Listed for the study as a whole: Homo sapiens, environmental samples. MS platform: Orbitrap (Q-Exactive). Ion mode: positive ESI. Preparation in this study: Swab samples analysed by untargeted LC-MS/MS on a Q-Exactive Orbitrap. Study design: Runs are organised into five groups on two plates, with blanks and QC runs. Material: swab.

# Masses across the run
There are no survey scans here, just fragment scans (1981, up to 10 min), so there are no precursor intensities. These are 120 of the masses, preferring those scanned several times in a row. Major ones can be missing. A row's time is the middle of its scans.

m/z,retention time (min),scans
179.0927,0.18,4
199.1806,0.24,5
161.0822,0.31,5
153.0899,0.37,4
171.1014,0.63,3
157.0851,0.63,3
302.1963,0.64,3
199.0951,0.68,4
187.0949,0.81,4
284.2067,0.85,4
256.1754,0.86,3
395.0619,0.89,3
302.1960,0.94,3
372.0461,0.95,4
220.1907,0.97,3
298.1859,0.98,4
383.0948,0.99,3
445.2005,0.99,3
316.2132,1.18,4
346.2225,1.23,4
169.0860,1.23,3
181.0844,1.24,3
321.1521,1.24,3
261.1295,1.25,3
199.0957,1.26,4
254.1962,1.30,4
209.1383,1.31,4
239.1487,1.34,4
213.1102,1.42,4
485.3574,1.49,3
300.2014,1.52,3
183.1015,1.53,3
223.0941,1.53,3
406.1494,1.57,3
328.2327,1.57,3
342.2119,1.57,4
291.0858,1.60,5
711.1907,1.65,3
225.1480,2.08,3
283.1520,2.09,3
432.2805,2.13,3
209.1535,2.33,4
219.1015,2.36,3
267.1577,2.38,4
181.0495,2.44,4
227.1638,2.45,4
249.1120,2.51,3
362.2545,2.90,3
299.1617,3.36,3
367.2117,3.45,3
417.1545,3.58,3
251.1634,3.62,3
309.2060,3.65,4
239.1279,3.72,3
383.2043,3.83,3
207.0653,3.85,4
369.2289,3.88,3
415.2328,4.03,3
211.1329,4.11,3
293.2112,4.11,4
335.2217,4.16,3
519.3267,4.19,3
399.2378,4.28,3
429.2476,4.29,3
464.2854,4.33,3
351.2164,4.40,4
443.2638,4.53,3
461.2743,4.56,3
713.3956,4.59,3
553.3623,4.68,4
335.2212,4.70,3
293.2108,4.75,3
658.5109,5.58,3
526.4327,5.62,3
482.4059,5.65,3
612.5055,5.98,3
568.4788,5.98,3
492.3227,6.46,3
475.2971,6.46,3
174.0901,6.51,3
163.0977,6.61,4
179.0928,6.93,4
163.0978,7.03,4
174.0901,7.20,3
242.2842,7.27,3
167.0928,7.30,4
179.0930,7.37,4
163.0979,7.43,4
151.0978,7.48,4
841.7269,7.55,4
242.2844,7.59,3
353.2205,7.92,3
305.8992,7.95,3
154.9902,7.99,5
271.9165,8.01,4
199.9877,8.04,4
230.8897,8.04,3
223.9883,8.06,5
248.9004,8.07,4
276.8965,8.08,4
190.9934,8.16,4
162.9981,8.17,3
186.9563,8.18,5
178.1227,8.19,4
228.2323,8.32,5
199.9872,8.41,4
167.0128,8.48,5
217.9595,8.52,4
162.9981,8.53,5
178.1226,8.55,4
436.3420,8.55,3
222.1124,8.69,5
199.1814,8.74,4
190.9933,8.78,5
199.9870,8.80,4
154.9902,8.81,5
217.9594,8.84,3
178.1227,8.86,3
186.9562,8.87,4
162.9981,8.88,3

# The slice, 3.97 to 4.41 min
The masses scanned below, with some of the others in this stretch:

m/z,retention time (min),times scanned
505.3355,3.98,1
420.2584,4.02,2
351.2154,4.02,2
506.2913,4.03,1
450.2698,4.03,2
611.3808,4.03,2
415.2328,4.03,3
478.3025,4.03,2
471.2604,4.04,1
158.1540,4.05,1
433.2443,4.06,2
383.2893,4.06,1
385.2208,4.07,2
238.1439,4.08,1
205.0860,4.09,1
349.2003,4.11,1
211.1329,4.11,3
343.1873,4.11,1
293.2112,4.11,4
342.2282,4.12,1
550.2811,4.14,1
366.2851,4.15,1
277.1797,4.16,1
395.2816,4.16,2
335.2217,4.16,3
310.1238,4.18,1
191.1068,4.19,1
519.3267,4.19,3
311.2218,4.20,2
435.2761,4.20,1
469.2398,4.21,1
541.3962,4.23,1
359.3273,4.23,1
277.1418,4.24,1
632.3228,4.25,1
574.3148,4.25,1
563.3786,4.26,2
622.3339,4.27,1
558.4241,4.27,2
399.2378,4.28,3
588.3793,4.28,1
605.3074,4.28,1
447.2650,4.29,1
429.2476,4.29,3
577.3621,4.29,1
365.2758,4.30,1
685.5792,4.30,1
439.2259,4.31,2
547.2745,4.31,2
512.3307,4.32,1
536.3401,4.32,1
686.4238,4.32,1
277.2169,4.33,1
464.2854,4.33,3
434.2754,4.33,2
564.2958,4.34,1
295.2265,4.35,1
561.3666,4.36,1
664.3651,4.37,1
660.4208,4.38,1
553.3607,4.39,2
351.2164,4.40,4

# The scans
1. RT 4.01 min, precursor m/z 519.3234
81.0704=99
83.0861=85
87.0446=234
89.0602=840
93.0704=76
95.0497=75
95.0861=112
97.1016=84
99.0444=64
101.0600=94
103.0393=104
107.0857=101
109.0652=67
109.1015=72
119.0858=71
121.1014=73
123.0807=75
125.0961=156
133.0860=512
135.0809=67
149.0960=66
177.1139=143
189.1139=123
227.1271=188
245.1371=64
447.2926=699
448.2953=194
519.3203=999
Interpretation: Fragments with one fitting formula: 135.0809 C9H11O+, 121.1014 C9H13+, 119.0858 C9H11+, 109.1015 C8H13+, 109.0652 C7H9O+, 107.0857 C8H11+, 103.0393 C4H7O3+, 99.0444 C5H7O2+, 97.1016 C7H13+, 95.0861 C7H11+, 95.0497 C6H7O+, 93.0704 C7H9+, 89.0602 C4H9O2+, 87.0446 C4H7O2+, 83.0861 C6H11+, 81.0704 C6H9+. Commonly read as 89.0602 (polyethylene glycol unit), though other structures fit.

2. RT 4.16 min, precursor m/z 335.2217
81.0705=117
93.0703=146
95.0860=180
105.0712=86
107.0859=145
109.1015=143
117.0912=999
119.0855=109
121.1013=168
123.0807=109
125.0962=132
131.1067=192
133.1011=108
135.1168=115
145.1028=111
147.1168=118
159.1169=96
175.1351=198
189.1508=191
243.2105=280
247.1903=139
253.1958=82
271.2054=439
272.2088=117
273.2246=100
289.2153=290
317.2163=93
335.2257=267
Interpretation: C20H31O4+; most likely C20H30O4 as [M+H]+. No structure assigned. Confidence 0.94.
Annotated peaks:
- 335.2257: C20H31O4+ (precursor)
- 271.2054: C19H27O+ loss of CH2O2 + H2O
- 253.1958: C19H25+
- 247.1903: C13H27O4+ loss of C7H4
- 243.2105: C18H27+ loss of C2H4O4
- 159.1169: C12H15+
- 147.1168: C11H15+
- 135.1168: C10H15+
- 131.1067: C7H15O2+
- 125.0962: C8H13O+
- 123.0807: C8H11O+
- 121.1013: C9H13+
- 119.0855: C9H11+
- 117.0912: C6H13O2+
- 109.1015: C8H13+
- 107.0859: C8H11+
- 95.0860: C7H11+
- 93.0703: C7H9+
- 81.0705: C6H9+

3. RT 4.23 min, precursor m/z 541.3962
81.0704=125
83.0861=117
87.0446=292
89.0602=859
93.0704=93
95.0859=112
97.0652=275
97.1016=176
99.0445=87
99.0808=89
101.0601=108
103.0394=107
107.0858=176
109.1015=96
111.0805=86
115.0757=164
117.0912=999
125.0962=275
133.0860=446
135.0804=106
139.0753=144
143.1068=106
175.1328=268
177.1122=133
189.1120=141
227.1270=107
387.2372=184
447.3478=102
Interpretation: [M+H]+ of C27H56O10; a weak lead is PPG (9), CC(O)COC(C)COC(C)COC(C)COC(C)COC(C)COC(C)COC(C)COC(C)CO or something close to it. Confidence 0.66.
Annotated peaks:
- 189.1120: C9H17O4+
- 175.1328: C9H19O3+
- 143.1068: C8H15O2+
- 139.0753: C8H11O2+
- 135.0804: C9H11O+
- 125.0962: C8H13O+
- 117.0912: C6H13O2+
- 115.0757: C6H11O2+
- 111.0805: C7H11O+
- 109.1015: C8H13+
- 107.0858: C8H11+
- 103.0394: C4H7O3+
- 101.0601: C5H9O2+
- 99.0808: C6H11O+
- 99.0445: C5H7O2+
- 97.1016: C7H13+
- 97.0652: C6H9O+
- 95.0859: C7H11+
- 93.0704: C7H9+
- 89.0602: C4H9O2+
- 87.0446: C4H7O2+
- 83.0861: C6H11+
- 81.0704: C6H9+
Chance of each structure for C27H56O10 [M+H]+:
- PPG (9), CC(O)COC(C)COC(C)COC(C)COC(C)COC(C)COC(C)COC(C)COC(C)CO, p=0.33
- something else, p=0.67

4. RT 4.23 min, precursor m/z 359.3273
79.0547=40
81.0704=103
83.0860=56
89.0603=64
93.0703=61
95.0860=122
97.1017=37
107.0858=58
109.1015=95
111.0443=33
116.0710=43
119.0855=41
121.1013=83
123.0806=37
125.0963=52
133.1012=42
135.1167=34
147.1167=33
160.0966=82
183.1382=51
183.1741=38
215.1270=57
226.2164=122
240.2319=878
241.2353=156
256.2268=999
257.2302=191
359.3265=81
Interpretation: [M]+ of C20H43N2O3; a weak lead is CCCCCCCCCCCC(=O)NCCC[N+](C)(C)CC(O)CO or something close to it. Confidence 0.68. Likely class: Fatty Acyls. This scan alone may not settle the call.
Annotated peaks:
- 359.3265: C20H43N2O3+ (precursor)
- 256.2268: C15H30NO2+
- 240.2319: C15H30NO+
- 226.2164: C14H28NO+
- 183.1382: C11H19O2+
- 160.0966: C7H14NO3+
- 125.0963: C8H13O+
- 121.1013: C9H13+
- 119.0855: C9H11+
- 116.0710: C5H10NO2+
- 109.1015: C8H13+
- 107.0858: C8H11+
- 95.0860: C7H11+
- 93.0703: C7H9+
- 83.0860: C6H11+
- 81.0704: C6H9+
- 79.0547: C6H7+

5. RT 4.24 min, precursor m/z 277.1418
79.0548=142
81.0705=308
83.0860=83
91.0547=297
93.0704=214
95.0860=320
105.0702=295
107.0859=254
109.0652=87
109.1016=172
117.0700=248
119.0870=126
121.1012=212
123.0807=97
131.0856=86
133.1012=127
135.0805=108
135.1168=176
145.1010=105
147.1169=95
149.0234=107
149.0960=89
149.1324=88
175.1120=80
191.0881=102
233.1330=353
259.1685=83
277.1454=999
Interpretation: Neutral losses: C5H8O4 to 145.1010, C6H10O4 to 131.0856. Fragments with one fitting formula: 149.1324 C11H17+, 147.1169 C11H15+, 145.1010 C11H13+, 135.1168 C10H15+, 131.0856 C10H11+, 121.1012 C9H13+, 117.0700 C9H9+, 109.1016 C8H13+, 109.0652 C7H9O+, 107.0859 C8H11+, 105.0702 C8H9+, 95.0860 C7H11+, 93.0704 C7H9+, 91.0547 C7H7+, 83.0860 C6H11+, 81.0705 C6H9+, 79.0548 C6H7+. Commonly read as 91.0547 (benzyl or tropylium), though other structures fit.

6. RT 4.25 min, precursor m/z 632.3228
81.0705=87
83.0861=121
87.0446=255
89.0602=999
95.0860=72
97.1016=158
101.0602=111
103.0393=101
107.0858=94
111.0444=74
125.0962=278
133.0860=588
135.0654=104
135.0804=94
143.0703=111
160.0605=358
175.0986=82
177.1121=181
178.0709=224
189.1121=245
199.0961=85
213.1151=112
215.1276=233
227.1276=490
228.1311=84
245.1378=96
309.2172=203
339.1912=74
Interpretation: Fragments with one fitting formula: 111.0444 C6H7O2+, 107.0858 C8H11+, 103.0393 C4H7O3+, 101.0602 C5H9O2+, 97.1016 C7H13+, 95.0860 C7H11+, 89.0602 C4H9O2+, 87.0446 C4H7O2+, 83.0861 C6H11+, 81.0705 C6H9+. Commonly read as 89.0602 (polyethylene glycol unit), though other structures fit. Ranked ion formulas (unconfirmed): C37H46NO8+ 0.22.

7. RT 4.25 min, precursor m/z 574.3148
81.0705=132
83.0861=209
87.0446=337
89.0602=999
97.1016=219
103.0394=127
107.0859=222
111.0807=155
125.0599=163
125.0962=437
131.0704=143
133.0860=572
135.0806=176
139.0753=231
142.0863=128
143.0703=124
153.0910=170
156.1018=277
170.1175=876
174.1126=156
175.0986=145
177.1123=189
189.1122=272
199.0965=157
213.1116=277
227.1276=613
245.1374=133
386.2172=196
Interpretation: Ranked ion formulas (unconfirmed): C28H49NO9P+ 0.55. The first would be C28H48NO9P as [M+H]+. Under C28H49NO9P+: peaks explained: 227.1276 C12H19O4+, 213.1116 C11H17O4+, 199.0965 C10H15O4+, 189.1122 C9H17O4+, 174.1126 C8H16NO3+, 170.1175 C9H16NO2+, 156.1018 C8H14NO2+, 153.0910 C9H13O2+, 143.0703 C7H11O3+, 142.0863 C7H12NO2+, 139.0753 C8H11O2+, 135.0806 C9H11O+, 131.0704 C6H11O3+, 125.0962 C8H13O+, 125.0599 C7H9O2+, 111.0807 C7H11O+, 107.0859 C8H11+, 103.0394 C4H7O3+, 97.1016 C7H13+, 89.0602 C4H9O2+, 87.0446 C4H7O2+, 83.0861 C6H11+, 81.0705 C6H9+.

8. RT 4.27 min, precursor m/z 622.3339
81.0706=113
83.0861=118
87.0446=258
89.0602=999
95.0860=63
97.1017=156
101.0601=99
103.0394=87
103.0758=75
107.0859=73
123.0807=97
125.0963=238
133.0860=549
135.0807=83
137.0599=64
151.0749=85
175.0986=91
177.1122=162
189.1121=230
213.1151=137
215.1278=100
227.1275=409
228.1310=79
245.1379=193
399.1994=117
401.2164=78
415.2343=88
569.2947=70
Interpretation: Fragments with one fitting formula: 107.0859 C8H11+, 103.0758 C5H11O2+, 103.0394 C4H7O3+, 101.0601 C5H9O2+, 97.1017 C7H13+, 95.0860 C7H11+, 89.0602 C4H9O2+, 87.0446 C4H7O2+, 83.0861 C6H11+, 81.0706 C6H9+. Commonly read as 89.0602 (polyethylene glycol unit), though other structures fit.

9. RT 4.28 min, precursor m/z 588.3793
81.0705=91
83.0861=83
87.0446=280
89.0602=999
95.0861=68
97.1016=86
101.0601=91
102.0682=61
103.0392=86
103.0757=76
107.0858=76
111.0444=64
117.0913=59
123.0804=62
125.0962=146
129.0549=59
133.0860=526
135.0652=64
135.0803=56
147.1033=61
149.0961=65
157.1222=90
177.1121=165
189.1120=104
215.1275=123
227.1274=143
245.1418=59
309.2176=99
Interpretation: Fragments with one fitting formula: 117.0913 C6H13O2+, 111.0444 C6H7O2+, 107.0858 C8H11+, 103.0757 C5H11O2+, 103.0392 C4H7O3+, 101.0601 C5H9O2+, 97.1016 C7H13+, 95.0861 C7H11+, 89.0602 C4H9O2+, 87.0446 C4H7O2+, 83.0861 C6H11+, 81.0705 C6H9+. Commonly read as 89.0602 (polyethylene glycol unit), though other structures fit.

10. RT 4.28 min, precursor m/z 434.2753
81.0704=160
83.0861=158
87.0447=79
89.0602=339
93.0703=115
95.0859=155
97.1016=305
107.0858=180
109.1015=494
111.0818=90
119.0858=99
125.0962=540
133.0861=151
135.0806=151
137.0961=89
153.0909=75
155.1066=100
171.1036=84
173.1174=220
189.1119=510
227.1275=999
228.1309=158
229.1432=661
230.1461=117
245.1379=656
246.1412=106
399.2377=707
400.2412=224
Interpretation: C21H40NO8+; most likely C21H36O8 as [M+NH4]+. No structure assigned. Confidence 0.98.
Annotated peaks:
- 399.2377: C21H35O7+ loss of H2O + NH3
- 245.1379: C12H21O5+
- 229.1432: C12H21O4+
- 227.1275: C12H19O4+
- 189.1119: C9H17O4+
- 173.1174: C9H17O3+
- 155.1066: C9H15O2+
- 153.0909: C9H13O2+
- 137.0961: C9H13O+
- 135.0806: C9H11O+
- 125.0962: C8H13O+
- 119.0858: C9H11+
- 109.1015: C8H13+
- 107.0858: C8H11+
- 97.1016: C7H13+
- 95.0859: C7H11+
- 93.0703: C7H9+
- 89.0602: C4H9O2+
- 87.0447: C4H7O2+
- 83.0861: C6H11+
- 81.0704: C6H9+

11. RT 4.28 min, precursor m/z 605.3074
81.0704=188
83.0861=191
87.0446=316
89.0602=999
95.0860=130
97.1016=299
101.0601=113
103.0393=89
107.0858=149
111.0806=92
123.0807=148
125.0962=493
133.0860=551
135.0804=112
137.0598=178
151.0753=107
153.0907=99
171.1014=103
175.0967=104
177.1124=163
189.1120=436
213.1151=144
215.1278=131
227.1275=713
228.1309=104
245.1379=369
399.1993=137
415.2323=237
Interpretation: Tentative composition C29H47O13+. What was isolated is the M+2 isotope of that ion. Confidence 0.55.

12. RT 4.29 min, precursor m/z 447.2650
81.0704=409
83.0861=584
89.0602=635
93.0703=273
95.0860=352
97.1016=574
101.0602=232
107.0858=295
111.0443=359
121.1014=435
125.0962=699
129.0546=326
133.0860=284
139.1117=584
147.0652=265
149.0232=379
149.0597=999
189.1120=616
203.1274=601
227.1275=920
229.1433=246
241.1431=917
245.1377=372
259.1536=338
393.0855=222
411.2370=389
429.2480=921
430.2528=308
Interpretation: Fragments with one fitting formula: 121.1014 C9H13+, 107.0858 C8H11+, 101.0602 C5H9O2+, 97.1016 C7H13+, 95.0860 C7H11+, 93.0703 C7H9+, 89.0602 C4H9O2+, 83.0861 C6H11+, 81.0704 C6H9+. Commonly read as 89.0602 (polyethylene glycol unit), though other structures fit.

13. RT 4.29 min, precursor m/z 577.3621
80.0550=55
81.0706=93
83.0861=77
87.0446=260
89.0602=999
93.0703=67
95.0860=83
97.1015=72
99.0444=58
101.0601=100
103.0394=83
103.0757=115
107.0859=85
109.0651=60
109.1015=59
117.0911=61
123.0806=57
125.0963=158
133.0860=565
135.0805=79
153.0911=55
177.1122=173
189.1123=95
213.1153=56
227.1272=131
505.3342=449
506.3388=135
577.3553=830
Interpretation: Fragments with one fitting formula: 109.1015 C8H13+, 109.0651 C7H9O+, 107.0859 C8H11+, 103.0757 C5H11O2+, 103.0394 C4H7O3+, 101.0601 C5H9O2+, 99.0444 C5H7O2+, 97.1015 C7H13+, 95.0860 C7H11+, 93.0703 C7H9+, 89.0602 C4H9O2+, 87.0446 C4H7O2+, 83.0861 C6H11+, 81.0706 C6H9+. Commonly read as 89.0602 (polyethylene glycol unit), though other structures fit.

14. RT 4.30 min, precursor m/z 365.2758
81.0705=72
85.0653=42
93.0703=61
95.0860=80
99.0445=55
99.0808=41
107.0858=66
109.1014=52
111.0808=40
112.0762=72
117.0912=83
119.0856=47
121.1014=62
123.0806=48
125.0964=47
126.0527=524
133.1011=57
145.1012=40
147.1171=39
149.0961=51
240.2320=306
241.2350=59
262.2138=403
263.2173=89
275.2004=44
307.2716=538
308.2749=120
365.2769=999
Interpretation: [M+Na]+ of C19H38N2O3; probably Lauramidopropyl betaine, CCCCCCCCCCCC(=O)NCCC[N+](C)(C)CC(=O)[O-] or a near isomer. Confidence 0.82.
Annotated peaks:
- 365.2769: C19H38N2NaO3+ (precursor)
- 307.2716: C17H36N2NaO+ loss of C2H2O2
- 262.2138: C15H29NNaO+
- 240.2320: C15H30NO+
- 149.0961: C10H13O+
- 147.1171: C11H15+
- 145.1012: C11H13+
- 126.0527: C4H9NNaO2+
- 125.0964: C8H13O+
- 123.0806: C8H11O+
- 121.1014: C9H13+
- 119.0856: C9H11+
- 117.0912: C6H13O2+
- 112.0762: C6H10NO+
- 111.0808: C7H11O+
- 109.1014: C8H13+
- 107.0858: C8H11+
- 99.0808: C6H11O+
- 99.0445: C5H7O2+
- 95.0860: C7H11+
- 93.0703: C7H9+
- 85.0653: C5H9O+
- 81.0705: C6H9+

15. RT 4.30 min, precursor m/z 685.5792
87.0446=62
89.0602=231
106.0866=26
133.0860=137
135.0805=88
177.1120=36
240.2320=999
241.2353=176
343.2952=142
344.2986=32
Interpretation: Fragments with one fitting formula: 89.0602 C4H9O2+, 87.0446 C4H7O2+. Commonly read as 89.0602 (polyethylene glycol unit), though other structures fit.

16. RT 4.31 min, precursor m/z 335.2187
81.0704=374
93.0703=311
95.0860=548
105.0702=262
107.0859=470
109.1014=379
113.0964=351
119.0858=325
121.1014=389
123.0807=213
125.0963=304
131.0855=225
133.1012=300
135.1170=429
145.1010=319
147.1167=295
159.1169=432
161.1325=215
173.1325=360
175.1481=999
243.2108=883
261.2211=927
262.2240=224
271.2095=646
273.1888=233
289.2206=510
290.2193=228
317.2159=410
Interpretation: Fragments with one fitting formula: 135.1170 C10H15+, 131.0855 C10H11+, 121.1014 C9H13+, 119.0858 C9H11+, 113.0964 C7H13O+, 109.1014 C8H13+, 107.0859 C8H11+, 105.0702 C8H9+, 95.0860 C7H11+, 93.0703 C7H9+, 81.0704 C6H9+.

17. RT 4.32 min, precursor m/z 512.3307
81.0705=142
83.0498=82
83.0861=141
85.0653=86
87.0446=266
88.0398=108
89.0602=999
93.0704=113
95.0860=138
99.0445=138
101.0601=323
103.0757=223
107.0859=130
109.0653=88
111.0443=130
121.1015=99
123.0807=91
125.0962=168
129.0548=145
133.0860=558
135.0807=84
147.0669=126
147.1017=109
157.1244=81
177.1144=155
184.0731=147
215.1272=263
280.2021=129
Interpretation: Fragments with one fitting formula: 121.1015 C9H13+, 109.0653 C7H9O+, 107.0859 C8H11+, 103.0757 C5H11O2+, 101.0601 C5H9O2+, 99.0445 C5H7O2+, 95.0860 C7H11+, 93.0704 C7H9+, 89.0602 C4H9O2+, 88.0398 C3H6NO2+, 87.0446 C4H7O2+, 85.0653 C5H9O+, 83.0861 C6H11+, 83.0498 C5H7O+, 81.0705 C6H9+. Commonly read as 89.0602 (polyethylene glycol unit), though other structures fit.

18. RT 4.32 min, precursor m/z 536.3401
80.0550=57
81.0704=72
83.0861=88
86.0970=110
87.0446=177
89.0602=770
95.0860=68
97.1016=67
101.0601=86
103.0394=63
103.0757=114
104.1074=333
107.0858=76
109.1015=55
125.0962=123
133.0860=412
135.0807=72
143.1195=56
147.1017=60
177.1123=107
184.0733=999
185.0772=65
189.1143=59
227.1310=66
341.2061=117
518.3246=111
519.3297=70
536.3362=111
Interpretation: Fragments with one fitting formula: 109.1015 C8H13+, 107.0858 C8H11+, 104.1074 C5H14NO+, 103.0757 C5H11O2+, 103.0394 C4H7O3+, 101.0601 C5H9O2+, 97.1016 C7H13+, 95.0860 C7H11+, 89.0602 C4H9O2+, 87.0446 C4H7O2+, 86.0970 C5H12N+, 83.0861 C6H11+, 81.0704 C6H9+. Commonly read as 104.1074 (choline), 89.0602 (polyethylene glycol unit), though other structures fit.

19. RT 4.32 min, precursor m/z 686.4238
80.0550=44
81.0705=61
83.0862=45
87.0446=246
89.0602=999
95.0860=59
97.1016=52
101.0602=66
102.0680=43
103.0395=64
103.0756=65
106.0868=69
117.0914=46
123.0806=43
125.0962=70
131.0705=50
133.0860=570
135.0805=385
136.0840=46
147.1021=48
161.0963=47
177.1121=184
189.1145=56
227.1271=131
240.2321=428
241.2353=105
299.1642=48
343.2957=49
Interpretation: Fragments with one fitting formula: 106.0868 C4H12NO2+, 103.0756 C5H11O2+, 103.0395 C4H7O3+, 101.0602 C5H9O2+, 97.1016 C7H13+, 95.0860 C7H11+, 89.0602 C4H9O2+, 87.0446 C4H7O2+, 81.0705 C6H9+. Commonly read as 89.0602 (polyethylene glycol unit), though other structures fit.

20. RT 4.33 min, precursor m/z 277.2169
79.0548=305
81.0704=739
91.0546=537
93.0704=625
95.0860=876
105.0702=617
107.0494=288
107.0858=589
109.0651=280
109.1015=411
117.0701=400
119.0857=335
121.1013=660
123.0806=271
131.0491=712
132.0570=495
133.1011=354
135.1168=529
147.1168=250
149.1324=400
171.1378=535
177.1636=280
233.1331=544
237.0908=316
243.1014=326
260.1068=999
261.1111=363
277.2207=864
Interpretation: Fragments with one fitting formula: 149.1324 C11H17+, 147.1168 C11H15+, 135.1168 C10H15+, 121.1013 C9H13+, 119.0857 C9H11+, 117.0701 C9H9+, 109.1015 C8H13+, 109.0651 C7H9O+, 107.0858 C8H11+, 107.0494 C7H7O+, 105.0702 C8H9+, 95.0860 C7H11+, 93.0704 C7H9+, 91.0546 C7H7+, 81.0704 C6H9+, 79.0548 C6H7+. Commonly read as 91.0546 (benzyl or tropylium), though other structures fit.

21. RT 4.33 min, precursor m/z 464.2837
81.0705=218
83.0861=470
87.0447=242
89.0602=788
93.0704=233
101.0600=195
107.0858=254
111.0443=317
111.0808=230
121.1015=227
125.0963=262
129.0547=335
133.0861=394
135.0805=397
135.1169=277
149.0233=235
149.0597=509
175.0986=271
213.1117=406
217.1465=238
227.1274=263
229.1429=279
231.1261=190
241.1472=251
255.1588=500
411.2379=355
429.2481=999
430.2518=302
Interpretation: Tentative composition C22H42NO9+. This scan alone may not settle the call. Confidence 0.82.
Annotated peaks:
- 429.2481: C22H37O8+ loss of H2O + NH3
- 411.2379: C22H35O7+ loss of 2 H2O + NH3
- 255.1588: C14H23O4+
- 241.1472: C16H19NO+•
- 231.1261: C14H17NO2+•
- 229.1429: C12H21O4+
- 227.1274: C12H19O4+
- 217.1465: C14H19NO+•
- 213.1117: C11H17O4+
- 149.0597: C9H9O2+
- 149.0233: C8H5O3+
- 135.1169: C10H15+
- 135.0805: C9H11O+
- 129.0547: C6H9O3+
- 125.0963: C8H13O+
- 121.1015: C9H13+
- 111.0808: C7H11O+
- 111.0443: C6H7O2+
- 107.0858: C8H11+
- 101.0600: C5H9O2+
- 93.0704: C7H9+
- 89.0602: C4H9O2+
- 87.0447: C4H7O2+
- 83.0861: C6H11+
- 81.0705: C6H9+

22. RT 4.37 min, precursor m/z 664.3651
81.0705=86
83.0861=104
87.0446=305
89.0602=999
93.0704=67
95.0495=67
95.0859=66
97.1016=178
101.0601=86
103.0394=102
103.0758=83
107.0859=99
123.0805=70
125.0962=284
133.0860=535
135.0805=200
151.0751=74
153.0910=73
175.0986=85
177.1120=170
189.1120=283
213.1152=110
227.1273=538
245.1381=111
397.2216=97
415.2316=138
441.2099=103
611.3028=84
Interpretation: Fragments with one fitting formula: 107.0859 C8H11+, 103.0758 C5H11O2+, 103.0394 C4H7O3+, 101.0601 C5H9O2+, 97.1016 C7H13+, 95.0859 C7H11+, 95.0495 C6H7O+, 93.0704 C7H9+, 89.0602 C4H9O2+, 87.0446 C4H7O2+, 83.0861 C6H11+, 81.0705 C6H9+. Commonly read as 89.0602 (polyethylene glycol unit), though other structures fit.

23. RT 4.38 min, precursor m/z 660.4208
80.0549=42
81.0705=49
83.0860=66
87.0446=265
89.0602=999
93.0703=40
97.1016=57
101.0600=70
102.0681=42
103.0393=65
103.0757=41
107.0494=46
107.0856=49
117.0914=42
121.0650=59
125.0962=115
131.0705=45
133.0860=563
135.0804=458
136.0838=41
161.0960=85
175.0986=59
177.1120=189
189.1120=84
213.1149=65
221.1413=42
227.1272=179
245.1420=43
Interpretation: Fragments with one fitting formula: 103.0393 C4H7O3+, 101.0600 C5H9O2+, 97.1016 C7H13+, 89.0602 C4H9O2+, 87.0446 C4H7O2+, 83.0860 C6H11+. Commonly read as 89.0602 (polyethylene glycol unit), though other structures fit. Ranked ion formulas (unconfirmed): C36H58N3O8+ 0.12.

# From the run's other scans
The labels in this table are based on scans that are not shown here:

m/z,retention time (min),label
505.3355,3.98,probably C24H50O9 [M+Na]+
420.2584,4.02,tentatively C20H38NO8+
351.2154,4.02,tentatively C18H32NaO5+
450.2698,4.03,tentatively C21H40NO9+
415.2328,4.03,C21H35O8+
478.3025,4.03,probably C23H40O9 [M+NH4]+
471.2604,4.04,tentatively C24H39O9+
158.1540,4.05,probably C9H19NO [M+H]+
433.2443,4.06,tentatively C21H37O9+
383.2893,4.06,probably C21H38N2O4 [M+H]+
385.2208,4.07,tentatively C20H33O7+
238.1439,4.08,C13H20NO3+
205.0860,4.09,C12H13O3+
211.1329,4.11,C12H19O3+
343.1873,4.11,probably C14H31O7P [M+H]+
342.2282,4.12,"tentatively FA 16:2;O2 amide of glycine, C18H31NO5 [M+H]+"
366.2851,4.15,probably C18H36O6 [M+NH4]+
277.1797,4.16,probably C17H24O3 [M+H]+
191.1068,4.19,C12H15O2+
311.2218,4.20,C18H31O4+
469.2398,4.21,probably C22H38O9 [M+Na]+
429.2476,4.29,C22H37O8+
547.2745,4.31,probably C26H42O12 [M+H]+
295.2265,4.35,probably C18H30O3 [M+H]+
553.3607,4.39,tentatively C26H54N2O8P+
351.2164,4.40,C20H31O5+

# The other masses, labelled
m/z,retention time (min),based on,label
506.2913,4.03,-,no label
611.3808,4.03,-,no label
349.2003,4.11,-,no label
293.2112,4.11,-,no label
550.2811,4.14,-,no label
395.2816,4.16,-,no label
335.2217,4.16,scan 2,probably C20H30O4 [M+H]+
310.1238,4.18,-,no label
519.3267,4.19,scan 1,no label
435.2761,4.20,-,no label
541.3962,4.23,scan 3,"tentatively PPG (9) or an isomer, C27H56O10 [M+H]+, usually a lab contaminant"
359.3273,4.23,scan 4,"tentatively CCCCCCCCCCCC(=O)NCCC[N+](C)(C)CC(O)CO or an isomer, C20H43N2O3 [M]+, usually a lab contaminant"
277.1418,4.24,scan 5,no label
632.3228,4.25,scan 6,no label
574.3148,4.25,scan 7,no label
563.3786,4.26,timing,"probably [M+Na]+ of the molecule that gives 541.3962 (tentatively PPG (9) or an isomer), usually a lab contaminant"
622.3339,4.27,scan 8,no label
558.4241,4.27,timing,"probably [M+NH4]+ of the molecule that gives 541.3962 (tentatively PPG (9) or an isomer), usually a lab contaminant"
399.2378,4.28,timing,probably [M+H-H2O]+ of the molecule that gives 434.2754 (C21H36O8)
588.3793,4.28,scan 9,no label
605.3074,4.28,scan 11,perhaps an isotope peak of C29H47O13+
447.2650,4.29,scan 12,no label
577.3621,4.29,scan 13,no label
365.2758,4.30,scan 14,"likely Lauramidopropyl betaine or an isomer, C19H38N2O3 [M+Na]+, usually a lab contaminant"
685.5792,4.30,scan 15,no label
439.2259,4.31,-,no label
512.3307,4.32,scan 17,no label
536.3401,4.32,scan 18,no label
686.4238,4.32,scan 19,no label
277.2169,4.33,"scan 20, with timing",probably [M+H-H2O]+ of the molecule that gives 295.2265 (C18H30O3)
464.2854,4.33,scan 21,tentatively C22H42NO9+
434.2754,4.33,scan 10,probably C21H36O8 [M+NH4]+
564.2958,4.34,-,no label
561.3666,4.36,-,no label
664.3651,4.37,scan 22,no label
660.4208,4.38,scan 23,no label

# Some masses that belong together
- At 4.23 min, 3 masses probably come from one molecule, tentatively PPG (9) or an isomer (C27H56O10), usually a lab contaminant: 541.3962 [M+H]+, 563.3786 [M+Na]+ and 558.4241 [M+NH4]+.
- At 4.33 min, 2 masses probably come from one molecule, C21H36O8: 434.2754 [M+NH4]+ and 399.2378 [M+H-H2O]+.
- At 4.35 min, 2 masses probably come from one molecule, C18H30O3: 295.2265 [M+H]+ and 277.2169 [M+H-H2O]+.